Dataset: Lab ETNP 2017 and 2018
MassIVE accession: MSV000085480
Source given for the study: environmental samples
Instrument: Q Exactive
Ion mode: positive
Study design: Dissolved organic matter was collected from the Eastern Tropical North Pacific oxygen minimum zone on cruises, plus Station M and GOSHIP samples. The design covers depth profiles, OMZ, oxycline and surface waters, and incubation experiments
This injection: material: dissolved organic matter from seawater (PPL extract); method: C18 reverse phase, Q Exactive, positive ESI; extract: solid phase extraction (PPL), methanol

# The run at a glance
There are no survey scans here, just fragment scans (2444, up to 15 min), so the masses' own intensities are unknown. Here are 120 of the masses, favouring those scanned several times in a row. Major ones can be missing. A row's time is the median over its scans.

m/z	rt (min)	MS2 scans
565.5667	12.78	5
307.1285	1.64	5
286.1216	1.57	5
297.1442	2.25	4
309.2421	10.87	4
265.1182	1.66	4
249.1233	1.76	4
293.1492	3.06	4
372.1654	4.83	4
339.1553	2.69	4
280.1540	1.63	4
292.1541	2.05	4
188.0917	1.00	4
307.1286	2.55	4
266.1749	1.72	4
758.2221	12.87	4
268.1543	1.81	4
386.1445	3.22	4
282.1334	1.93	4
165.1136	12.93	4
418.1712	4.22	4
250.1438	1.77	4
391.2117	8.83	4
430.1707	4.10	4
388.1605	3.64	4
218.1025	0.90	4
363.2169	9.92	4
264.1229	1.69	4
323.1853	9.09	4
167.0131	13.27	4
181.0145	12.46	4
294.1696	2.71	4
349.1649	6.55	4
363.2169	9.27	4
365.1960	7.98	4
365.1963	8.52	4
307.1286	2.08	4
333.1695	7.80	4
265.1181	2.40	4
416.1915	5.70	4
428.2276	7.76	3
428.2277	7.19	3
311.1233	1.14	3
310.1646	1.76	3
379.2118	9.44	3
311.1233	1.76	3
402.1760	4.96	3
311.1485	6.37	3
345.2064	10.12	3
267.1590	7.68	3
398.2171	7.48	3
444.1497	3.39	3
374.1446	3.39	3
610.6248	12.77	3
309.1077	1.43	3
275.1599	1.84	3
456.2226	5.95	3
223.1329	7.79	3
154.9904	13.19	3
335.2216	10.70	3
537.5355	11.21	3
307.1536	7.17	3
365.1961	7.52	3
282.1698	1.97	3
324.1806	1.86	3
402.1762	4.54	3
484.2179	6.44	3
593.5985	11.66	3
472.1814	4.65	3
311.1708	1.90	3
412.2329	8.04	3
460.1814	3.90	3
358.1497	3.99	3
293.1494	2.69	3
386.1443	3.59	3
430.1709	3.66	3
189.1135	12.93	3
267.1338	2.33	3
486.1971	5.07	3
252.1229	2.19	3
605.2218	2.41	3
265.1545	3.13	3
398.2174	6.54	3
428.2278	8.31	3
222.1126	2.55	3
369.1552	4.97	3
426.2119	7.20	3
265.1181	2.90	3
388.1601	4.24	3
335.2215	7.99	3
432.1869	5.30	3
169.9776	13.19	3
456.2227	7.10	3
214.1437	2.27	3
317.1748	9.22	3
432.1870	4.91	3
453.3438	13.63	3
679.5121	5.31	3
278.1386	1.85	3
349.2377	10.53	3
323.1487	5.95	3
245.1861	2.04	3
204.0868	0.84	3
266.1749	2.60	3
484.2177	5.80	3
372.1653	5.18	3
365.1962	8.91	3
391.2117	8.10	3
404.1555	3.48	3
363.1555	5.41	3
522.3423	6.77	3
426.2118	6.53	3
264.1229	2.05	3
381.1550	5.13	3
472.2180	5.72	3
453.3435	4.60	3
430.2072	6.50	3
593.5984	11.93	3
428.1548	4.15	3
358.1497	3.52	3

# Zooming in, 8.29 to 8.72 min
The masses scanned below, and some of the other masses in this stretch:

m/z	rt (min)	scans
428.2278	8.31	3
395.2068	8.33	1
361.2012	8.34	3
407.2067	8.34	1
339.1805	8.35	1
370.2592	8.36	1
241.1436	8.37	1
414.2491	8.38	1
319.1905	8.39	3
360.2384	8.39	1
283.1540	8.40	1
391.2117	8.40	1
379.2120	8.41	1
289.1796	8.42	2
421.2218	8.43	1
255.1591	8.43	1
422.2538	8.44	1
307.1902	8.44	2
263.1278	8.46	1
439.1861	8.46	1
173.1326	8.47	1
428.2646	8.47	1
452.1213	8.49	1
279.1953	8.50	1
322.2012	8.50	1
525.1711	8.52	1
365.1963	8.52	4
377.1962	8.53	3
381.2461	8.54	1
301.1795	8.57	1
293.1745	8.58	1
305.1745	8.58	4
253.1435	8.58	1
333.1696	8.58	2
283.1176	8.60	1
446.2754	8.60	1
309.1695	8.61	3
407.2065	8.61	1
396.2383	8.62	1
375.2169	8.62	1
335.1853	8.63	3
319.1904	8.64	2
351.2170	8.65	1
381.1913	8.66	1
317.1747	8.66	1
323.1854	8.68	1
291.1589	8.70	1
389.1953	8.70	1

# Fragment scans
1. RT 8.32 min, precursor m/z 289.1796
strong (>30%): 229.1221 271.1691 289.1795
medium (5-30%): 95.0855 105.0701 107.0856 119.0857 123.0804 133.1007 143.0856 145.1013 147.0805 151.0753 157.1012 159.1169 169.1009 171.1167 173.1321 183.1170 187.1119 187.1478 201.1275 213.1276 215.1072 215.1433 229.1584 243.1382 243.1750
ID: Composition C18H25O3+; not identified further.
Peak assignments:
- 95.0855 C7H11+
- 105.0701 C8H9+
- 107.0856 C8H11+
- 119.0857 C9H11+
- 123.0804 C8H11O+
- 143.0856 C11H11+
- 147.0805 C10H11O+
- 151.0753 C9H11O2+
- 159.1169 C12H15+
- 169.1009 C13H13+
- 171.1167 C13H15+
- 173.1321 C13H17+
- 183.1170 C14H15+
- 187.1119 C13H15O+
- 187.1478 C14H19+
- 201.1275 C14H17O+ (loss of C4H8O2)
- 213.1276 C15H17O+ (loss of C3H8O2)
- 215.1072 C14H15O2+ (loss of C4H10O)
- 215.1433 C15H19O+ (loss of C3H6O2)
- 229.1221 C15H17O2+ (loss of C3H8O)
- 229.1584 C16H21O+ (loss of C2H4O2)
- 243.1382 C16H19O2+ (loss of C2H6O)
- 243.1750 C17H23O+ (loss of CH2O2)
- 271.1691 C18H23O2+ (loss of H2O)
- 289.1795 C18H25O3+ (precursor)

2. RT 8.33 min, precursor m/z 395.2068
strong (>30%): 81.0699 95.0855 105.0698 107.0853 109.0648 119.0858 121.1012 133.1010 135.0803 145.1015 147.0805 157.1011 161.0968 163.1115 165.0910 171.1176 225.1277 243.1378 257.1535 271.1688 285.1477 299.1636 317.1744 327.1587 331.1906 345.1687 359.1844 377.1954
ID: Composition C21H31O7+; not identified further. This ion alone may not settle the call.
Peak assignments:
- 81.0699 C6H9+
- 95.0855 C7H11+
- 105.0698 C8H9+
- 107.0853 C8H11+
- 109.0648 C7H9O+
- 119.0858 C9H11+
- 121.1012 C9H13+
- 147.0805 C10H11O+
- 161.0968 C11H13O+
- 163.1115 C11H15O+
- 165.0910 C10H13O2+
- 171.1176 C13H15+
- 243.1378 C16H19O2+
- 257.1535 C17H21O2+
- 271.1688 C18H23O2+
- 285.1477 C18H21O3+
- 299.1636 C19H23O3+
- 317.1744 C19H25O4+ (loss of C2H6O3)
- 327.1587 C20H23O4+
- 331.1906 C20H27O4+ (loss of CH2O2 + H2O)
- 345.1687 C20H25O5+
- 359.1844 C21H27O5+ (loss of 2 H2O)
- 377.1954 C21H29O6+ (loss of H2O)

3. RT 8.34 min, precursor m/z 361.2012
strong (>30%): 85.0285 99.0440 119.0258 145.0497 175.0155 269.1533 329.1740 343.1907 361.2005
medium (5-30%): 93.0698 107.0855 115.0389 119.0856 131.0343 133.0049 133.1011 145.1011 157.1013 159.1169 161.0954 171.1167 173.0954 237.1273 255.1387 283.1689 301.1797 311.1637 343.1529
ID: Composition C21H29O5+; not identified further.
Candidates, with the chance of each:
- COC1=CCC2CC3OC(=O)CC4C(C)=C(OC)CC(C2(C)C1=O)C34C as [M+H]+ (in silico), p=0.05
- Javanicin A, COC1=CCC2CC3OC(=O)CC4C(C)C(OC)C(O)C(C2(C)C1=O)C34C as [M+H-H2O]+, p=0.05
- COC1=CC(C)C2CC3OC(=O)CC4C(C)C(OC)C(O)C(C34)C2(C)C1=O as [M+H-H2O]+, p=0.04
- other, p=0.86
Peak assignments:
- 85.0285 C4H5O2+
- 93.0698 C7H9+
- 99.0440 C5H7O2+
- 107.0855 C8H11+
- 115.0389 C5H7O3+
- 119.0856 C9H11+
- 131.0343 C5H7O4+
- 145.0497 C6H9O4+
- 159.1169 C12H15+
- 161.0954 C11H13O+
- 171.1167 C13H15+
- 173.0954 C12H13O+
- 255.1387 C17H19O2+
- 269.1533 C18H21O2+ (loss of C3H8O3)
- 283.1689 C19H23O2+ (loss of C2H6O3)
- 301.1797 C19H25O3+ (loss of C2H4O2)
- 311.1637 C20H23O3+
- 329.1740 C20H25O4+ (loss of CH4O)
- 343.1907 C21H27O4+ (loss of H2O)
- 361.2005 C21H29O5+ (precursor)

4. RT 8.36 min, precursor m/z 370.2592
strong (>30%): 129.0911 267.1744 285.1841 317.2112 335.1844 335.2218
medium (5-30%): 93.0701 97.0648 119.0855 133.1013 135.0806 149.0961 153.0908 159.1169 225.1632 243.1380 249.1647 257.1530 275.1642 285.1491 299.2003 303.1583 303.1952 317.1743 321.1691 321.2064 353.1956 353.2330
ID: Likely formula C20H32O5 ([M+NH4]+, ion C20H36NO5+).
Peak assignments:
- 93.0701 C7H9+
- 97.0648 C6H9O+
- 119.0855 C9H11+
- 129.0911 C7H13O2+
- 149.0961 C10H13O+
- 153.0908 C9H13O2+
- 159.1169 C12H15+
- 225.1632 C17H21+
- 257.1530 C17H21O2+
- 267.1744 C19H23O+
- 275.1642 C17H23O3+
- 285.1841 C19H25O2+
- 299.2003 C20H27O2+
- 303.1952 C19H27O3+
- 317.2112 C20H29O3+ (loss of 2 H2O + NH3)
- 321.2064 C19H29O4+
- 335.2218 C20H31O4+ (loss of H2O + NH3)
- 353.2330 C20H33O5+ (loss of NH3)

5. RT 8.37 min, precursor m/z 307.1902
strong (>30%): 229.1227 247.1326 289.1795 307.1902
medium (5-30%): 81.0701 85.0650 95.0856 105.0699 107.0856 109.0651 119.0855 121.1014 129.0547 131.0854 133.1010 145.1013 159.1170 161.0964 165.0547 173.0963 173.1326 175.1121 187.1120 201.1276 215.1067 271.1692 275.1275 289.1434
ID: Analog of parthenolide (C=C1C(=O)OC2C1CCC(C)=CCCC1(C)OC21); mass difference +58.0419, +C3H6O. So [M+H]+ of C18H26O4. The scaffold is a hypothesis.
Peak assignments:
- 81.0701 C6H9+
- 95.0856 C7H11+
- 105.0699 C8H9+
- 107.0856 C8H11+
- 109.0651 C7H9O+
- 119.0855 C9H11+
- 121.1014 C9H13+
- 131.0854 C10H11+
- 159.1170 C12H15+
- 161.0964 C11H13O+
- 173.0963 C12H13O+
- 175.1121 C12H15O+
- 187.1120 C13H15O+
- 201.1276 C14H17O+
- 229.1227 C15H17O2+
- 247.1326 C15H19O3+ (loss of C3H8O)
- 271.1692 C18H23O2+ (loss of 2 H2O)
- 289.1795 C18H25O3+ (loss of H2O)
- 307.1902 C18H27O4+ (precursor)

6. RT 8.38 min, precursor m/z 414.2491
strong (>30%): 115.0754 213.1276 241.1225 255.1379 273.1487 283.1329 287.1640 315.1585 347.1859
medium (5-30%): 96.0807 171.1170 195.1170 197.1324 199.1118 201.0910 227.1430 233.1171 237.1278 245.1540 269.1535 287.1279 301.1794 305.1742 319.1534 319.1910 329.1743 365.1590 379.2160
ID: Tentative composition C21H36NO7+.
Peak assignments:
- 115.0754 C6H11O2+
- 171.1170 C13H15+
- 195.1170 C15H15+
- 197.1324 C15H17+
- 199.1118 C14H15O+
- 201.0910 C13H13O2+
- 213.1276 C15H17O+
- 227.1430 C16H19O+
- 269.1535 C18H21O2+
- 283.1329 C18H19O3+
- 287.1640 C18H23O3+
- 301.1794 C19H25O3+
- 305.1742 C18H25O4+
- 315.1585 C19H23O4+
- 319.1534 C18H23O5+
- 319.1910 C19H27O4+
- 329.1743 C20H25O4+
- 347.1859 C20H27O5+

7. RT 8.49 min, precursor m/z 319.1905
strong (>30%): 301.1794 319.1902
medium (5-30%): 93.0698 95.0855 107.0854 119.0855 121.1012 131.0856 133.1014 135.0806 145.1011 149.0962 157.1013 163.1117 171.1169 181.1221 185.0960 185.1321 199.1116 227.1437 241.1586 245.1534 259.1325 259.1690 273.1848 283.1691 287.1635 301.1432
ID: Composition C19H27O4+; not identified further.
Peak assignments:
- 93.0698 C7H9+
- 95.0855 C7H11+
- 107.0854 C8H11+
- 119.0855 C9H11+
- 121.1012 C9H13+
- 131.0856 C10H11+
- 149.0962 C10H13O+
- 163.1117 C11H15O+
- 171.1169 C13H15+
- 181.1221 C11H17O2+
- 185.0960 C13H13O+
- 185.1321 C14H17+
- 199.1116 C14H15O+
- 227.1437 C16H19O+ (loss of C3H8O3)
- 241.1586 C17H21O+ (loss of C2H6O3)
- 245.1534 C16H21O2+ (loss of C3H6O2)
- 259.1325 C16H19O3+ (loss of C3H8O)
- 259.1690 C17H23O2+ (loss of C2H4O2)
- 273.1848 C18H25O2+ (loss of CH2O2)
- 283.1691 C19H23O2+ (loss of 2 H2O)
- 287.1635 C18H23O3+ (loss of CH4O)
- 301.1794 C19H25O3+ (loss of H2O)
- 319.1902 C19H27O4+ (precursor)

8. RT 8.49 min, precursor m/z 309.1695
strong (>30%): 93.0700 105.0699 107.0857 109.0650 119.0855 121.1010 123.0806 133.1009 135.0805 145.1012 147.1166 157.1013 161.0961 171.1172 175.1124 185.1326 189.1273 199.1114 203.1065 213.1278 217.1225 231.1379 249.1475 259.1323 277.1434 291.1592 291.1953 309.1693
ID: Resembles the [M+H]+ spectrum of 4-acetyloxy-8-(3-oxo-2-pent-2-enylcyclopenten-1-yl)octanoic acid (CCC=CCC1=C(CCCCC(CCC(=O)O)OC(C)=O)CCC1=O, m/z 351.2166); the precursor differs by -C3H6. Formula C17H24O5, [M+H]+. The link is tentative.
Peak assignments:
- 93.0700 C7H9+
- 105.0699 C8H9+
- 107.0857 C8H11+
- 109.0650 C7H9O+
- 119.0855 C9H11+
- 121.1010 C9H13+
- 123.0806 C8H11O+
- 147.1166 C11H15+
- 161.0961 C11H13O+
- 171.1172 C13H15+
- 175.1124 C12H15O+
- 185.1326 C14H17+
- 189.1273 C13H17O+
- 199.1114 C14H15O+
- 213.1278 C15H17O+
- 217.1225 C14H17O2+ (loss of C3H8O3)
- 231.1379 C15H19O2+ (loss of C2H6O3)
- 309.1693 C17H25O5+ (precursor)

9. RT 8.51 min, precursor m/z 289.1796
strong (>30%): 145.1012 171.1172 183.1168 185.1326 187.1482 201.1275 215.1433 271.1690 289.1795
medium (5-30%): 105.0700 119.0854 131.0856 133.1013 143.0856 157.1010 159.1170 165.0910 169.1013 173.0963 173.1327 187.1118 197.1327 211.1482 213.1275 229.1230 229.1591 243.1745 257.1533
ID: Composition C18H25O3+; not identified further.
Peak assignments:
- 105.0700 C8H9+
- 119.0854 C9H11+
- 131.0856 C10H11+
- 143.0856 C11H11+
- 159.1170 C12H15+
- 165.0910 C10H13O2+
- 169.1013 C13H13+
- 171.1172 C13H15+
- 173.0963 C12H13O+
- 173.1327 C13H17+
- 183.1168 C14H15+
- 185.1326 C14H17+
- 187.1118 C13H15O+
- 187.1482 C14H19+
- 197.1327 C15H17+ (loss of C3H8O3)
- 201.1275 C14H17O+ (loss of C4H8O2)
- 211.1482 C16H19+ (loss of C2H6O3)
- 213.1275 C15H17O+ (loss of C3H8O2)
- 215.1433 C15H19O+ (loss of C3H6O2)
- 229.1230 C15H17O2+ (loss of C3H8O)
- 229.1591 C16H21O+ (loss of C2H4O2)
- 243.1745 C17H23O+ (loss of CH2O2)
- 257.1533 C17H21O2+ (loss of CH4O)
- 271.1690 C18H23O2+ (loss of H2O)
- 289.1795 C18H25O3+ (precursor)

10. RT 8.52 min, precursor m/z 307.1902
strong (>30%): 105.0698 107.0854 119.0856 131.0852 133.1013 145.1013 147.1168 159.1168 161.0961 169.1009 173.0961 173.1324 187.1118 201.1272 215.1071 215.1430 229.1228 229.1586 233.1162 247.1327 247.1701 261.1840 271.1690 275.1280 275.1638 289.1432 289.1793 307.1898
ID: Composition C18H27O4+; not identified further.
Peak assignments:
- 105.0698 C8H9+
- 107.0854 C8H11+
- 119.0856 C9H11+
- 131.0852 C10H11+
- 147.1168 C11H15+
- 159.1168 C12H15+
- 161.0961 C11H13O+
- 173.0961 C12H13O+
- 173.1324 C13H17+
- 187.1118 C13H15O+
- 201.1272 C14H17O+
- 215.1430 C15H19O+ (loss of C3H8O3)
- 229.1228 C15H17O2+
- 229.1586 C16H21O+ (loss of C2H6O3)
- 247.1327 C15H19O3+ (loss of C3H8O)
- 247.1701 C16H23O2+ (loss of C2H4O2)
- 261.1840 C17H25O2+ (loss of CH2O2)
- 271.1690 C18H23O2+ (loss of 2 H2O)
- 275.1638 C17H23O3+ (loss of CH4O)
- 289.1793 C18H25O3+ (loss of H2O)
- 307.1898 C18H27O4+ (precursor)

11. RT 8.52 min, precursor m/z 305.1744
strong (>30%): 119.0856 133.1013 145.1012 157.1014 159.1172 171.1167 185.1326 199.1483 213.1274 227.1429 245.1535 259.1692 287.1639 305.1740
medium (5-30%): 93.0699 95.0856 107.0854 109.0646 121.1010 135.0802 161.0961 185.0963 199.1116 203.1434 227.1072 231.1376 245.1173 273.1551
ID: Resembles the [M+H]+ spectrum of parthenolide (C=C1C(=O)OC2C1CCC(C)=CCCC1(C)OC21, m/z 249.1485); the precursor differs by +C3H4O. That gives C18H24O4 ([M+H]+). The formula is firmer than the structure.
Peak assignments:
- 93.0699 C7H9+
- 95.0856 C7H11+
- 107.0854 C8H11+
- 109.0646 C7H9O+
- 119.0856 C9H11+
- 121.1010 C9H13+
- 159.1172 C12H15+
- 161.0961 C11H13O+
- 171.1167 C13H15+
- 185.0963 C13H13O+
- 185.1326 C14H17+
- 199.1116 C14H15O+
- 203.1434 C14H19O+
- 213.1274 C15H17O+ (loss of C3H8O3)
- 227.1072 C15H15O2+
- 227.1429 C16H19O+ (loss of C2H6O3)
- 231.1376 C15H19O2+ (loss of C3H6O2)
- 245.1173 C15H17O3+ (loss of C3H8O)
- 245.1535 C16H21O2+ (loss of C2H4O2)
- 259.1692 C17H23O2+ (loss of CH2O2)
- 287.1639 C18H23O3+ (loss of H2O)
- 305.1740 C18H25O4+ (precursor)

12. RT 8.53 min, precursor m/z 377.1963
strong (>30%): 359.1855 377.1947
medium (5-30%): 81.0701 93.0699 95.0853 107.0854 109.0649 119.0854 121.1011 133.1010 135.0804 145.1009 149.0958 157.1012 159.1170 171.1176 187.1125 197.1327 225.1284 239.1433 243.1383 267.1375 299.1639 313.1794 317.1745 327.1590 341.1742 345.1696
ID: Composition C21H29O6+; not identified further.
Peak assignments:
- 81.0701 C6H9+
- 93.0699 C7H9+
- 95.0853 C7H11+
- 107.0854 C8H11+
- 109.0649 C7H9O+
- 119.0854 C9H11+
- 121.1011 C9H13+
- 149.0958 C10H13O+
- 159.1170 C12H15+
- 171.1176 C13H15+
- 187.1125 C13H15O+
- 197.1327 C15H17+
- 225.1284 C16H17O+
- 239.1433 C17H19O+
- 243.1383 C16H19O2+
- 267.1375 C18H19O2+
- 299.1639 C19H23O3+ (loss of C2H6O3)
- 313.1794 C20H25O3+ (loss of CH2O2 + H2O)
- 317.1745 C19H25O4+ (loss of C2H4O2)
- 327.1590 C20H23O4+
- 341.1742 C21H25O4+ (loss of 2 H2O)
- 345.1696 C20H25O5+ (loss of CH4O)
- 359.1855 C21H27O5+ (loss of H2O)
- 377.1947 C21H29O6+ (precursor)

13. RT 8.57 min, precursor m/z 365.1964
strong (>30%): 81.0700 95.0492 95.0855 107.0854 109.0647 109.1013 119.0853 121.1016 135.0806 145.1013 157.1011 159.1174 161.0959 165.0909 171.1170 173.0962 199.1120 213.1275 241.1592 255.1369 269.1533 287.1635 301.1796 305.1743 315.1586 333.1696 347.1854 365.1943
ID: Composition C20H29O6+; not identified further.
Peak assignments:
- 81.0700 C6H9+
- 95.0492 C6H7O+
- 95.0855 C7H11+
- 107.0854 C8H11+
- 109.0647 C7H9O+
- 109.1013 C8H13+
- 119.0853 C9H11+
- 121.1016 C9H13+
- 159.1174 C12H15+
- 161.0959 C11H13O+
- 165.0909 C10H13O2+
- 171.1170 C13H15+
- 173.0962 C12H13O+
- 199.1120 C14H15O+
- 213.1275 C15H17O+
- 241.1592 C17H21O+
- 269.1533 C18H21O2+
- 287.1635 C18H23O3+ (loss of C2H6O3)
- 301.1796 C19H25O3+ (loss of CH2O2 + H2O)
- 305.1743 C18H25O4+ (loss of C2H4O2)
- 315.1586 C19H23O4+
- 333.1696 C19H25O5+ (loss of CH4O)
- 347.1854 C20H27O5+ (loss of H2O)
- 365.1943 C20H29O6+ (precursor)

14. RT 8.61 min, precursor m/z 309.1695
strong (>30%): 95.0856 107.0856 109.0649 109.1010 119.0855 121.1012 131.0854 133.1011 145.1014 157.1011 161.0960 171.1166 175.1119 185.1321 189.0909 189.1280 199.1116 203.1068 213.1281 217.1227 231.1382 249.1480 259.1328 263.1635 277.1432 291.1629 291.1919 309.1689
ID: Composition C17H25O5+; not identified further.
Peak assignments:
- 95.0856 C7H11+
- 107.0856 C8H11+
- 109.0649 C7H9O+
- 109.1010 C8H13+
- 119.0855 C9H11+
- 121.1012 C9H13+
- 131.0854 C10H11+
- 161.0960 C11H13O+
- 171.1166 C13H15+
- 175.1119 C12H15O+
- 185.1321 C14H17+
- 189.0909 C12H13O2+
- 189.1280 C13H17O+
- 199.1116 C14H15O+
- 203.1068 C13H15O2+
- 213.1281 C15H17O+
- 217.1227 C14H17O2+ (loss of C3H8O3)
- 231.1382 C15H19O2+ (loss of C2H6O3)
- 249.1480 C15H21O3+ (loss of C2H4O2)
- 259.1328 C16H19O3+
- 263.1635 C16H23O3+ (loss of CH2O2)
- 277.1432 C16H21O4+ (loss of CH4O)
- 309.1689 C17H25O5+ (precursor)

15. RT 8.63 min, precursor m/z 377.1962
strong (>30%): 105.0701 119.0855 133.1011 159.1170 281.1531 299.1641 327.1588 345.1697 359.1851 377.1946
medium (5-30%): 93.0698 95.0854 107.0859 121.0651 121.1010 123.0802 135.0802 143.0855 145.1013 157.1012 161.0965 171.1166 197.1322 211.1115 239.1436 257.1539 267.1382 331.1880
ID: Composition C21H29O6+; not identified further. Class: Prenol lipids.
Peak assignments:
- 93.0698 C7H9+
- 95.0854 C7H11+
- 105.0701 C8H9+
- 107.0859 C8H11+
- 119.0855 C9H11+
- 121.0651 C8H9O+
- 121.1010 C9H13+
- 123.0802 C8H11O+
- 143.0855 C11H11+
- 159.1170 C12H15+
- 161.0965 C11H13O+
- 171.1166 C13H15+
- 197.1322 C15H17+
- 211.1115 C15H15O+
- 239.1436 C17H19O+
- 257.1539 C17H21O2+
- 267.1382 C18H19O2+
- 281.1531 C19H21O2+
- 299.1641 C19H23O3+ (loss of C2H6O3)
- 327.1588 C20H23O4+
- 345.1697 C20H25O5+ (loss of CH4O)
- 359.1851 C21H27O5+ (loss of H2O)
- 377.1946 C21H29O6+ (precursor)

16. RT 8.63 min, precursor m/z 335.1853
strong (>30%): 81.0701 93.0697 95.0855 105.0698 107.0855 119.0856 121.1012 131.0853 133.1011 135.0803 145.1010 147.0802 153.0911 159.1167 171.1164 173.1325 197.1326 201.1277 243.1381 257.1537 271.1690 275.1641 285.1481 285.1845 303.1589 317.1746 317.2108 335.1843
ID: Composition C19H27O5+; not identified further.
Peak assignments:
- 81.0701 C6H9+
- 93.0697 C7H9+
- 95.0855 C7H11+
- 105.0698 C8H9+
- 107.0855 C8H11+
- 119.0856 C9H11+
- 121.1012 C9H13+
- 131.0853 C10H11+
- 147.0802 C10H11O+
- 153.0911 C9H13O2+
- 159.1167 C12H15+
- 171.1164 C13H15+
- 173.1325 C13H17+
- 197.1326 C15H17+
- 201.1277 C14H17O+
- 243.1381 C16H19O2+ (loss of C3H8O3)
- 257.1537 C17H21O2+ (loss of C2H6O3)
- 271.1690 C18H23O2+ (loss of CH2O2 + H2O)
- 275.1641 C17H23O3+ (loss of C2H4O2)
- 285.1481 C18H21O3+
- 303.1589 C18H23O4+ (loss of CH4O)
- 317.1746 C19H25O4+ (loss of H2O)
- 335.1843 C19H27O5+ (precursor)

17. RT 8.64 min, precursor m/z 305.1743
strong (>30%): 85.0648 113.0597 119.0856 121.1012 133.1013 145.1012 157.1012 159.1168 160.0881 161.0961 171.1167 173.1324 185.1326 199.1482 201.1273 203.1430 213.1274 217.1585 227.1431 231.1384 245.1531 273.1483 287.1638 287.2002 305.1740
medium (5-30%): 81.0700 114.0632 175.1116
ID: Composition C18H25O4+; not identified further.
Peak assignments:
- 81.0700 C6H9+
- 85.0648 C5H9O+
- 113.0597 C6H9O2+
- 119.0856 C9H11+
- 121.1012 C9H13+
- 159.1168 C12H15+
- 160.0881 C11H12O+•
- 161.0961 C11H13O+
- 171.1167 C13H15+
- 173.1324 C13H17+
- 175.1116 C12H15O+
- 185.1326 C14H17+
- 199.1482 C15H19+
- 201.1273 C14H17O+
- 203.1430 C14H19O+
- 213.1274 C15H17O+ (loss of C3H8O3)
- 217.1585 C15H21O+ (loss of C3H4O3)
- 227.1431 C16H19O+ (loss of C2H6O3)
- 231.1384 C15H19O2+ (loss of C3H6O2)
- 245.1531 C16H21O2+ (loss of C2H4O2)
- 273.1483 C17H21O3+ (loss of CH4O)
- 287.1638 C18H23O3+ (loss of H2O)
- 305.1740 C18H25O4+ (precursor)

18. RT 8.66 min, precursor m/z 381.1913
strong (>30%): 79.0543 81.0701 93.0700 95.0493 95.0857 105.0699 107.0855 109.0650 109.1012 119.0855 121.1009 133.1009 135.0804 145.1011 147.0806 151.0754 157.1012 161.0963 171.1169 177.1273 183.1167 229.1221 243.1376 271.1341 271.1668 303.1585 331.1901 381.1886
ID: Likely formula C20H28O7 ([M+H]+, ion C20H29O7+).
Peak assignments:
- 79.0543 C6H7+
- 81.0701 C6H9+
- 93.0700 C7H9+
- 95.0493 C6H7O+
- 95.0857 C7H11+
- 105.0699 C8H9+
- 107.0855 C8H11+
- 109.0650 C7H9O+
- 109.1012 C8H13+
- 119.0855 C9H11+
- 121.1009 C9H13+
- 147.0806 C10H11O+
- 151.0754 C9H11O2+
- 161.0963 C11H13O+
- 171.1169 C13H15+
- 177.1273 C12H17O+
- 183.1167 C14H15+
- 229.1221 C15H17O2+
- 243.1376 C16H19O2+
- 303.1585 C18H23O4+ (loss of C2H6O3)
- 381.1886 C20H29O7+ (precursor)

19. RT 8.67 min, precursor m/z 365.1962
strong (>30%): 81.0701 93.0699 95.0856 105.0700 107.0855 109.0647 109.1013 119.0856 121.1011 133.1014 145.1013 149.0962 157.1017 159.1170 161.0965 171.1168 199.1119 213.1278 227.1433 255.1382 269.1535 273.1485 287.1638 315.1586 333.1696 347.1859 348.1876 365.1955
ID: Likely formula C20H28O6 ([M+H]+, ion C20H29O6+).
Peak assignments:
- 81.0701 C6H9+
- 93.0699 C7H9+
- 95.0856 C7H11+
- 105.0700 C8H9+
- 107.0855 C8H11+
- 109.0647 C7H9O+
- 109.1013 C8H13+
- 119.0856 C9H11+
- 121.1011 C9H13+
- 149.0962 C10H13O+
- 159.1170 C12H15+
- 161.0965 C11H13O+
- 171.1168 C13H15+
- 199.1119 C14H15O+
- 213.1278 C15H17O+
- 227.1433 C16H19O+
- 255.1382 C17H19O2+
- 269.1535 C18H21O2+
- 273.1485 C17H21O3+ (loss of C3H8O3)
- 287.1638 C18H23O3+ (loss of C2H6O3)
- 315.1586 C19H23O4+
- 333.1696 C19H25O5+ (loss of CH4O)
- 347.1859 C20H27O5+ (loss of H2O)
- 365.1955 C20H29O6+ (precursor)

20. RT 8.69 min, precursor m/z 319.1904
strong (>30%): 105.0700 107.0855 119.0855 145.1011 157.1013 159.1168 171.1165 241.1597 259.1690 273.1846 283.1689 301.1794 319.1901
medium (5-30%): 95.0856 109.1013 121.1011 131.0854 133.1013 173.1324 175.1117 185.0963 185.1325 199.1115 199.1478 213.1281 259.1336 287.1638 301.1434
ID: Composition C19H27O4+; not identified further.
Peak assignments:
- 95.0856 C7H11+
- 105.0700 C8H9+
- 107.0855 C8H11+
- 109.1013 C8H13+
- 119.0855 C9H11+
- 121.1011 C9H13+
- 131.0854 C10H11+
- 159.1168 C12H15+
- 171.1165 C13H15+
- 173.1324 C13H17+
- 175.1117 C12H15O+
- 185.0963 C13H13O+
- 185.1325 C14H17+
- 199.1115 C14H15O+
- 199.1478 C15H19+
- 213.1281 C15H17O+
- 241.1597 C17H21O+ (loss of C2H6O3)
- 259.1336 C16H19O3+ (loss of C3H8O)
- 259.1690 C17H23O2+ (loss of C2H4O2)
- 273.1846 C18H25O2+ (loss of CH2O2)
- 283.1689 C19H23O2+ (loss of 2 H2O)
- 287.1638 C18H23O3+ (loss of CH4O)
- 301.1794 C19H25O3+ (loss of H2O)
- 319.1901 C19H27O4+ (precursor)

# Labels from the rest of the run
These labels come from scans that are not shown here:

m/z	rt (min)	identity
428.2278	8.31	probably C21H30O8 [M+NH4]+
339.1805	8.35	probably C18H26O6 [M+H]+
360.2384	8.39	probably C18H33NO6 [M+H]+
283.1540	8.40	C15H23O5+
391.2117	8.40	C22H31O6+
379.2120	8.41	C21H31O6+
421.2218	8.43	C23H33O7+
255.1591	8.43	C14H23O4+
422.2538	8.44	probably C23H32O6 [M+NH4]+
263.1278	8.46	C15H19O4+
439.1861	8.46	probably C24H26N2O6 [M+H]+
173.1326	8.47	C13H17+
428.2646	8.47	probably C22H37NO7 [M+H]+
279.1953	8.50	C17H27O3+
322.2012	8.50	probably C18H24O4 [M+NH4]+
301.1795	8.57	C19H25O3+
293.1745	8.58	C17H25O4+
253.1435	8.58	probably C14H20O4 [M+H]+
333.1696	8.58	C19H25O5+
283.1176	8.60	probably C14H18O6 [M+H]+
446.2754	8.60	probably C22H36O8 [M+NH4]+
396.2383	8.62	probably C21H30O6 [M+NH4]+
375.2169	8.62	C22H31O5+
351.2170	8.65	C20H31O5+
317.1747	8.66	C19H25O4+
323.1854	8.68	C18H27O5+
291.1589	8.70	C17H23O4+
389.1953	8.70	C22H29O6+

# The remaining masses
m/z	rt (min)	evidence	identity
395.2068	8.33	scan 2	probably C21H31O7+
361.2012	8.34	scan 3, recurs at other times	C21H29O5+ (perhaps background, or a peak's tail)
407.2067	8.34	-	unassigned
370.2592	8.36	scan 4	probably C20H32O5 [M+NH4]+
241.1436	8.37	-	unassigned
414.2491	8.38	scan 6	tentatively C21H36NO7+
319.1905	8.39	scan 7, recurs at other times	C19H27O4+ (perhaps background, or a peak's tail)
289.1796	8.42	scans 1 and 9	C18H25O3+
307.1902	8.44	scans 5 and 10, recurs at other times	probably C18H26O4 [M+H]+ (perhaps background, or a peak's tail)
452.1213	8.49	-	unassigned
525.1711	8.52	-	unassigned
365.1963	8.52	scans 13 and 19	probably C20H28O6 [M+H]+
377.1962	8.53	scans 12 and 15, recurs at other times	C21H29O6+ (perhaps background, or a peak's tail)
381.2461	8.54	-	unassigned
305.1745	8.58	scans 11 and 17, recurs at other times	probably C18H24O4 [M+H]+ (perhaps background, or a peak's tail)
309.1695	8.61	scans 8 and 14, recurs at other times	probably C17H24O5 [M+H]+ (perhaps background, or a peak's tail)
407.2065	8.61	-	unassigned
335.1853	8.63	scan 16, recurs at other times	C19H27O5+ (perhaps background, or a peak's tail)
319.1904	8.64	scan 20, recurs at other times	C19H27O4+ (perhaps background, or a peak's tail)
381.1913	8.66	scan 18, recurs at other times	probably C20H28O7 [M+H]+ (perhaps background, or a peak's tail)